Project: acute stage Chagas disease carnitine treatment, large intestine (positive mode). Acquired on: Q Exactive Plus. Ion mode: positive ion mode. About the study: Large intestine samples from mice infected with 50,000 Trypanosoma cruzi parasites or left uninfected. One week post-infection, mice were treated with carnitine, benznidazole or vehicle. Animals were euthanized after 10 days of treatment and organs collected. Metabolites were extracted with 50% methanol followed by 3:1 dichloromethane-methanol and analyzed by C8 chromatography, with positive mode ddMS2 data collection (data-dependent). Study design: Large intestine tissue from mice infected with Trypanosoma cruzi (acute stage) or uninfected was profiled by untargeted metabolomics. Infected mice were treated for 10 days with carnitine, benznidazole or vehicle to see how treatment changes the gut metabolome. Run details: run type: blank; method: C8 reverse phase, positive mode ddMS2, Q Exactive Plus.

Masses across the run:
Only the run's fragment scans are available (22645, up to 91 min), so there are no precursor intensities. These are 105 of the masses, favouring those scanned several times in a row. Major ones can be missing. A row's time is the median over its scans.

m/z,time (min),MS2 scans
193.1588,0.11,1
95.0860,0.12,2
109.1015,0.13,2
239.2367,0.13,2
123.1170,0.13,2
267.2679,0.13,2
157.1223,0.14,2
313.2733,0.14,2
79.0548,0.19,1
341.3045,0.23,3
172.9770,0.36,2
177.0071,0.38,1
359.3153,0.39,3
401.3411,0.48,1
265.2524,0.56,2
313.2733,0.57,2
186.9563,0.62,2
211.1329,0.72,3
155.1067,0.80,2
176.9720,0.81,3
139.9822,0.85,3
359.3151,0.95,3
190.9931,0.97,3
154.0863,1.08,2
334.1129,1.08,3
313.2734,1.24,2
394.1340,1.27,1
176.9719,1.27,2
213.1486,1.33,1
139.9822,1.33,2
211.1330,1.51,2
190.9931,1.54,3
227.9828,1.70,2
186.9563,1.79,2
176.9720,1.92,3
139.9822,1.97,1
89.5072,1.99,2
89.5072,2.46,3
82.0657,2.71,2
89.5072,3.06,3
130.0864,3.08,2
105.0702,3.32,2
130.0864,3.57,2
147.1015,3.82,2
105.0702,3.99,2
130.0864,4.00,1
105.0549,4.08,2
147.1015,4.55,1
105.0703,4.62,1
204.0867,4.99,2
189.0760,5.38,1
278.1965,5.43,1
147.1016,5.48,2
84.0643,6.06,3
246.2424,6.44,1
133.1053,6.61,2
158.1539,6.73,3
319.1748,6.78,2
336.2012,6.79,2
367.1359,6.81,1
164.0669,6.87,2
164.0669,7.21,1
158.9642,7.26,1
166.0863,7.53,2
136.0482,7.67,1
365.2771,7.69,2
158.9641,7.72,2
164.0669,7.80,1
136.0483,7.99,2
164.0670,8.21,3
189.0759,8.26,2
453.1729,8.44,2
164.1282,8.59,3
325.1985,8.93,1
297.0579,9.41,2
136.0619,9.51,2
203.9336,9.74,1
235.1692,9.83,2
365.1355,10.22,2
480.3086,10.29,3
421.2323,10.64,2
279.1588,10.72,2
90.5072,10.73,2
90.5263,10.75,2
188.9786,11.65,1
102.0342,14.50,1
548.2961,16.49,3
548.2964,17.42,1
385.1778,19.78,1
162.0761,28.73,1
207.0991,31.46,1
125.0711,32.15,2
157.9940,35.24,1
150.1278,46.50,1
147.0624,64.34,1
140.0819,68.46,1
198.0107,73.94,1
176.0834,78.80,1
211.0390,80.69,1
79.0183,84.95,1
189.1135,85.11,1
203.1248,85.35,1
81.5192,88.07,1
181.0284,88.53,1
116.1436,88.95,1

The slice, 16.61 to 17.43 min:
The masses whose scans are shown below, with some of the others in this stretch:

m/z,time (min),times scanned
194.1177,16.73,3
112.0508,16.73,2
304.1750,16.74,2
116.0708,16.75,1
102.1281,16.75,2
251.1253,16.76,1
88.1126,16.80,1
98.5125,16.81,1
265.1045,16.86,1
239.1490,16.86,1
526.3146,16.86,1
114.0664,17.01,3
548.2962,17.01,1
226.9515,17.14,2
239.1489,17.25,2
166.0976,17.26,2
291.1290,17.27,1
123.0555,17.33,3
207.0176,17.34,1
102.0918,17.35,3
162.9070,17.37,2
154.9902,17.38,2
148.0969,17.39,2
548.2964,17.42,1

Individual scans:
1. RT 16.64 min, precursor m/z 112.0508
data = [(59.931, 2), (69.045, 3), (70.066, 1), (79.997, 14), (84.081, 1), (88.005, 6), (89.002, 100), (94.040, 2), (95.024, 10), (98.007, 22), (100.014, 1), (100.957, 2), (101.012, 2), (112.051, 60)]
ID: Tentative composition C4H6N3O+. Much of the strong signal is not assigned to this ion.

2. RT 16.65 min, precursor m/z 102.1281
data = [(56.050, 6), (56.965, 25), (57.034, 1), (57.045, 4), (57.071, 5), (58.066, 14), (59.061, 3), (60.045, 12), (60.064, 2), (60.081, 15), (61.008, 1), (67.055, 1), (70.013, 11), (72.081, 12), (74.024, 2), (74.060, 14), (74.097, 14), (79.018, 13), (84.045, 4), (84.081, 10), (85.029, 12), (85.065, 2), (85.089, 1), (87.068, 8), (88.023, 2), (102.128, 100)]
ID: Mass differences fit C2H4 to 74.097, C3H6 to 60.081, C2H7N to 57.071. By mass alone: 74.097 C4H12N+, 72.081 C4H10N+. No formula scored well. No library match.

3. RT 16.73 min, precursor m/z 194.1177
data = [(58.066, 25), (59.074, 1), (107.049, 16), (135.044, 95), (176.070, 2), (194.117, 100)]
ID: Tentatively (4-carboxyphenyl)methyl-trimethylazanium, C[N+](C)(C)Cc1ccc(C(=O)O)cc1 (C11H16NO2, [M]+). (p = 0.58).
Candidates for C11H16NO2 [M]+, with the chance of each:
  (4-carboxyphenyl)methyl-trimethylazanium, C[N+](C)(C)Cc1ccc(C(=O)O)cc1 0.58
  (3-carboxyphenyl)methyl-trimethylazanium, C[N+](C)(C)Cc1cccc(C(=O)O)c1 0.06
  something else 0.36
Peak formulas, by exact mass:
  m/z 194.117 precursor
  m/z 135.044 C8H7O2+
  m/z 107.049 C7H7O+
  m/z 58.066 C3H8N+

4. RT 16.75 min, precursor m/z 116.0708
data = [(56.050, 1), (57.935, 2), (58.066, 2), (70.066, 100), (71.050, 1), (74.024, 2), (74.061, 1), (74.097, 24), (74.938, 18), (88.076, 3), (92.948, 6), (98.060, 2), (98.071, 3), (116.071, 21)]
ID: [M+H]+ of C5H9NO2; probably Proline, O=C(O)C1CCCN1 or a near isomer. (p = 0.81). Class: Carboxylic acids and derivatives.
Candidates for C5H9NO2 [M+H]+, with the chance of each:
  Proline, O=C(O)C1CCCN1 0.40
  2-(prop-1-enylamino)acetic acid, CC=CNCC(=O)O 0.03
  something else 0.57
Peak formulas, by exact mass:
  m/z 116.071 precursor
  m/z 70.066 C4H8N+

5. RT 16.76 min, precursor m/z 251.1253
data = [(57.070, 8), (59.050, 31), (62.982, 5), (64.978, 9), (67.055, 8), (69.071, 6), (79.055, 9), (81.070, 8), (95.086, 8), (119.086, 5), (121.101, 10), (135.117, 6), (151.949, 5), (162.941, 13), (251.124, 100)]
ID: By mass alone: 135.117 C10H15+, 121.101 C9H13+, 95.086 C7H11+, 81.070 C6H9+. No formula scored well. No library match.

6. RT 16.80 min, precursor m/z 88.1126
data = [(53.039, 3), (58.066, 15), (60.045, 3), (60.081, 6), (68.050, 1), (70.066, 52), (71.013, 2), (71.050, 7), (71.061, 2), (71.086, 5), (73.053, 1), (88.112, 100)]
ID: C5H14N+; most likely C5H13N as [M+H]+. No structure assigned.

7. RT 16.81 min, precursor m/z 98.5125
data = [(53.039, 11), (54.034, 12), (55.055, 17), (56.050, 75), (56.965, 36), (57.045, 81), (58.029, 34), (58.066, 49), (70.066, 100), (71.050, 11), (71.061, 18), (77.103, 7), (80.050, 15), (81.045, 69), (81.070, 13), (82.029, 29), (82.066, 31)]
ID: No formula scored well. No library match.

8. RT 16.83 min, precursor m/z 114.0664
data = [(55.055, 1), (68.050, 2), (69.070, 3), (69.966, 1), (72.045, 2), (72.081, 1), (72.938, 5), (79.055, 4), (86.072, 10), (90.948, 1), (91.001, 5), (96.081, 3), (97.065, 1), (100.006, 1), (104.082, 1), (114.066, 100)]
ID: Tentative composition C4H8N3O+. A better scan would help confirm this.

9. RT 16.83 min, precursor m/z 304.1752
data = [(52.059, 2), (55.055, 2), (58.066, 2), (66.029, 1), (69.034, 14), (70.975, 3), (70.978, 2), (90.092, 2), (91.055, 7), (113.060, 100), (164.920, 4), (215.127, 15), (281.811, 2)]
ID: Likely C=C(C)C(=O)OCCOCCOCCOC(=O)C(=C)C (C14H22O6, [M+NH4]+). (p = 0.74).
Candidates for C14H22O6 [M+NH4]+, with the chance of each:
  C=C(C)C(=O)OCCOCCOCCOC(=O)C(=C)C 0.74
  something else 0.26
Peak formulas, by exact mass:
  m/z 215.127 C11H19O4+
  m/z 113.060 C6H9O2+
  m/z 91.055 C7H7+
  m/z 69.034 C4H5O+

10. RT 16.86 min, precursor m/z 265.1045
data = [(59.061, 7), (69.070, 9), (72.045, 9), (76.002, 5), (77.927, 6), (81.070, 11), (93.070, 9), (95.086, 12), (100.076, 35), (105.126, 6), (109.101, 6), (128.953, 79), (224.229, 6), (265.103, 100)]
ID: By mass alone: 109.101 C8H13+, 100.076 C5H10NO+, 95.086 C7H11+, 93.070 C7H9+, 69.070 C5H9+. No formula scored well. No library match.

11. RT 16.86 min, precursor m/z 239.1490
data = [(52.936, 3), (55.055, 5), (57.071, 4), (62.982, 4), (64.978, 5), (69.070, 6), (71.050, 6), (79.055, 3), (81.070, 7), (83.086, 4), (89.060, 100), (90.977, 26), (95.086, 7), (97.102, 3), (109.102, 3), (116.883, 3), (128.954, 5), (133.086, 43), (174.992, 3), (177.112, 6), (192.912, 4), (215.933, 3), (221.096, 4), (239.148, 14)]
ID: [M+H]+ of C10H22O6; probably pentaethylene glycol, OCCOCCOCCOCCOCCO or a near isomer. (p = 0.81). Class: Organooxygen compounds.
Candidates for C10H22O6 [M+H]+, with the chance of each:
  pentaethylene glycol, OCCOCCOCCOCCOCCO 0.45
  something else 0.55
Peak formulas, by exact mass:
  m/z 239.148 precursor
  m/z 177.112 C8H17O4+
  m/z 133.086 C6H13O3+
  m/z 95.086 C7H11+
  m/z 89.060 C4H9O2+
  m/z 83.086 C6H11+
  m/z 81.070 C6H9+
  m/z 71.050 C4H7O+
  m/z 69.070 C5H9+
  m/z 55.055 C4H7+

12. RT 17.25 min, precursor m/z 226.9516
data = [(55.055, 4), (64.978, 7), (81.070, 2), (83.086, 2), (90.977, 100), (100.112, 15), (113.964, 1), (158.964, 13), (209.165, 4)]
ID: Reads as salt cluster ion. (p = 0.97)

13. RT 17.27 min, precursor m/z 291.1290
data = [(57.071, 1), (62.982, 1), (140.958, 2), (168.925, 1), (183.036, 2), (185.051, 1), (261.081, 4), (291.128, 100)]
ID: Tentative composition C20H20P+. A better scan would help confirm this.

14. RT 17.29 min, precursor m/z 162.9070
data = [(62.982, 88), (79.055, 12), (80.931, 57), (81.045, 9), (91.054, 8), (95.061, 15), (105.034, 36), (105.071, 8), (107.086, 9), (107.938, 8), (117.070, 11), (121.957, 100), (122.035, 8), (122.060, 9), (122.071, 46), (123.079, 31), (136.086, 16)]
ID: No formula scored well. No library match.

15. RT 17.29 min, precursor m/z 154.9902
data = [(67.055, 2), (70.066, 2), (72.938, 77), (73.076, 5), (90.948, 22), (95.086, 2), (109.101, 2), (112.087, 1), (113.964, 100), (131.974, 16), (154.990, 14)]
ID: Reads as inorganic or metal-containing ion. (p = 0.80)

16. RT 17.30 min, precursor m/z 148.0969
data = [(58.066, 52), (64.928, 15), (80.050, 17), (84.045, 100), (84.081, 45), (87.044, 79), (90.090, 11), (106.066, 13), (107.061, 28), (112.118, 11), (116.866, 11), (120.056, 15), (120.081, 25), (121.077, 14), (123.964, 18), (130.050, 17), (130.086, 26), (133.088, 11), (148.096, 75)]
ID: Tentative composition C6H14NO3+. The call may need more than this one scan. (p = 0.84).
Peak formulas, by exact mass:
  m/z 148.096 precursor
  m/z 130.086 C6H12NO2+
  m/z 90.090 C4H12NO+
  m/z 87.044 C4H7O2+
  m/z 84.081 C5H10N+
  m/z 84.045 C4H6NO+
  m/z 80.050 C5H6N+
  m/z 58.066 C3H8N+

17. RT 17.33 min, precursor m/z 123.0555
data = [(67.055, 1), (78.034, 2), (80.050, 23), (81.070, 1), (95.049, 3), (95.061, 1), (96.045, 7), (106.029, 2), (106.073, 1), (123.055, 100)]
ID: Likely Nicotinamide, NC(=O)c1cccnc1 (C6H6N2O, [M+H]+). (p = 0.88). Class: Pyridines and derivatives.
Candidates for C6H6N2O [M+H]+, with the chance of each:
  Nicotinamide, NC(=O)c1cccnc1 0.88
  something else 0.12
Peak formulas, by exact mass:
  m/z 123.055 precursor
  m/z 106.029 C6H4NO+
  m/z 96.045 C5H6NO+
  m/z 95.061 C5H7N2+
  m/z 80.050 C5H6N+
  m/z 78.034 C5H4N+

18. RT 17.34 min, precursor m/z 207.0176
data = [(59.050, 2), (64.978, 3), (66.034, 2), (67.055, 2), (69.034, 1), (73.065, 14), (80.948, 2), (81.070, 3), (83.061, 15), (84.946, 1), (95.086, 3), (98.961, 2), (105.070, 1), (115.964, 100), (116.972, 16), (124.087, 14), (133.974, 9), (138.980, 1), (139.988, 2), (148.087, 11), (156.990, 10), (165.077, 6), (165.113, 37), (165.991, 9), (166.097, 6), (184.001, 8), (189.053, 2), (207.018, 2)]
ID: By mass alone: 83.061 C4H7N2+. No formula scored well. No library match.

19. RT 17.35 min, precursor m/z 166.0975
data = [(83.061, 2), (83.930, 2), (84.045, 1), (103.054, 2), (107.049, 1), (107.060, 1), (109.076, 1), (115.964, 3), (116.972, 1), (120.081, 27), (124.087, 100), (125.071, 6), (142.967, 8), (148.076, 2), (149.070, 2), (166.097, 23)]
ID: C8H12N3O+; most likely C8H11N3O as [M+H]+. No structure assigned. (p = 0.87). Class: Organonitrogen compounds.
Peak formulas, by exact mass:
  m/z 166.097 precursor
  m/z 125.071 C6H9N2O+
  m/z 124.087 C6H10N3+

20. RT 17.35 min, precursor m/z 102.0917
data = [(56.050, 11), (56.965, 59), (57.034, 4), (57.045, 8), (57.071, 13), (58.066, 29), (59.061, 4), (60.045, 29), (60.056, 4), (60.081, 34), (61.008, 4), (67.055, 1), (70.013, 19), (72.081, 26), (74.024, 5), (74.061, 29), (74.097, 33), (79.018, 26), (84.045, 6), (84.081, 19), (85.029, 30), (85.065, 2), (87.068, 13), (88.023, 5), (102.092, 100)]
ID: Tentative composition C5H12NO+. (p = 0.84).
Peak formulas, by exact mass:
  m/z 102.092 precursor
  m/z 84.081 C5H10N+
  m/z 74.097 C4H12N+
  m/z 74.061 C3H8NO+
  m/z 72.081 C4H10N+
  m/z 60.081 C3H10N+
  m/z 60.045 C2H6NO+
  m/z 58.066 C3H8N+
  m/z 57.071 C4H9+
  m/z 57.034 C3H5O+
  m/z 56.050 C3H6N+

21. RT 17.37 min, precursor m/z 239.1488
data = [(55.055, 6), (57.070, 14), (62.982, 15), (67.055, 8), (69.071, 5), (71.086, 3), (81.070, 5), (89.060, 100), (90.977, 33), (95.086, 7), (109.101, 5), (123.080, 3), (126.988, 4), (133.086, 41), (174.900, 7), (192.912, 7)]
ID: [M+H]+ of C10H22O6; probably pentaethylene glycol, OCCOCCOCCOCCOCCO or a near isomer. (p = 0.80).
Candidates for C10H22O6 [M+H]+, with the chance of each:
  pentaethylene glycol, OCCOCCOCCOCCOCCO 0.45
  something else 0.55
Peak formulas, by exact mass:
  m/z 133.086 C6H13O3+
  m/z 109.101 C8H13+
  m/z 95.086 C7H11+
  m/z 89.060 C4H9O2+
  m/z 81.070 C6H9+
  m/z 69.071 C5H9+
  m/z 67.055 C5H7+
  m/z 57.070 C4H9+
  m/z 55.055 C4H7+

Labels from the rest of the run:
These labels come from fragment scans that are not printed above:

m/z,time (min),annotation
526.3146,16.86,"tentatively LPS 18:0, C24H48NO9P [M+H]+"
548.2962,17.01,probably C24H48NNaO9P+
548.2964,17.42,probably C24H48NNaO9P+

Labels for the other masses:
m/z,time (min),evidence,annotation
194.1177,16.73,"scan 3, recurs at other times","tentatively (4-carboxyphenyl)methyl-trimethylazanium, C11H16NO2 [M]+, usually a lab contaminant (perhaps background, or a peak's tail)"
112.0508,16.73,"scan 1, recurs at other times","tentatively C4H6N3O+ (the spectrum may be mixed) (perhaps background, or a peak's tail)"
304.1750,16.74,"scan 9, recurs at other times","likely C=C(C)C(=O)OCCOCCOCCOC(=O)C(=C)C, C14H22O6 [M+NH4]+, usually a lab contaminant (perhaps background, or a peak's tail)"
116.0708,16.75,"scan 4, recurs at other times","likely Proline or an isomer, C5H9NO2 [M+H]+ (perhaps background, or a peak's tail)"
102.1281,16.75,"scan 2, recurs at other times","unknown (perhaps background, or a peak's tail)"
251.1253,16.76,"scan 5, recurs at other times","unknown (perhaps background, or a peak's tail)"
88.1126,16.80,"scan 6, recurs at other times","probably C5H13N [M+H]+ (perhaps background, or a peak's tail)"
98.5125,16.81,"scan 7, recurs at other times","unknown (perhaps background, or a peak's tail)"
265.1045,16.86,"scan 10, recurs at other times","unknown (perhaps background, or a peak's tail)"
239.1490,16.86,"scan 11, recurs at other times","likely pentaethylene glycol or an isomer, C10H22O6 [M+H]+, usually a lab contaminant (perhaps background, or a peak's tail)"
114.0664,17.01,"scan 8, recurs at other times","tentatively C4H8N3O+ (perhaps background, or a peak's tail)"
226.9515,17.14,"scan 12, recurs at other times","probably a salt cluster ion (perhaps background, or a peak's tail)"
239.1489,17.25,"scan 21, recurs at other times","likely pentaethylene glycol or an isomer, C10H22O6 [M+H]+, usually a lab contaminant (perhaps background, or a peak's tail)"
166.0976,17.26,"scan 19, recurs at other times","probably C8H11N3O [M+H]+ (perhaps background, or a peak's tail)"
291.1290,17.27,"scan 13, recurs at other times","tentatively C20H20P+ (perhaps background, or a peak's tail)"
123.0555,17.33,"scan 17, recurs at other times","likely Nicotinamide, C6H6N2O [M+H]+ (perhaps background, or a peak's tail)"
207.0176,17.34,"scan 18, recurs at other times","unknown (perhaps background, or a peak's tail)"
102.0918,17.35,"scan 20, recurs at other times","tentatively C5H12NO+ (perhaps background, or a peak's tail)"
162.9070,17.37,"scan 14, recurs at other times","unknown (perhaps background, or a peak's tail)"
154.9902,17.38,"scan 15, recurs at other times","probably an inorganic or metal-containing ion (perhaps background, or a peak's tail)"
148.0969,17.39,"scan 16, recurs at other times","tentatively C6H14NO3+ (perhaps background, or a peak's tail)"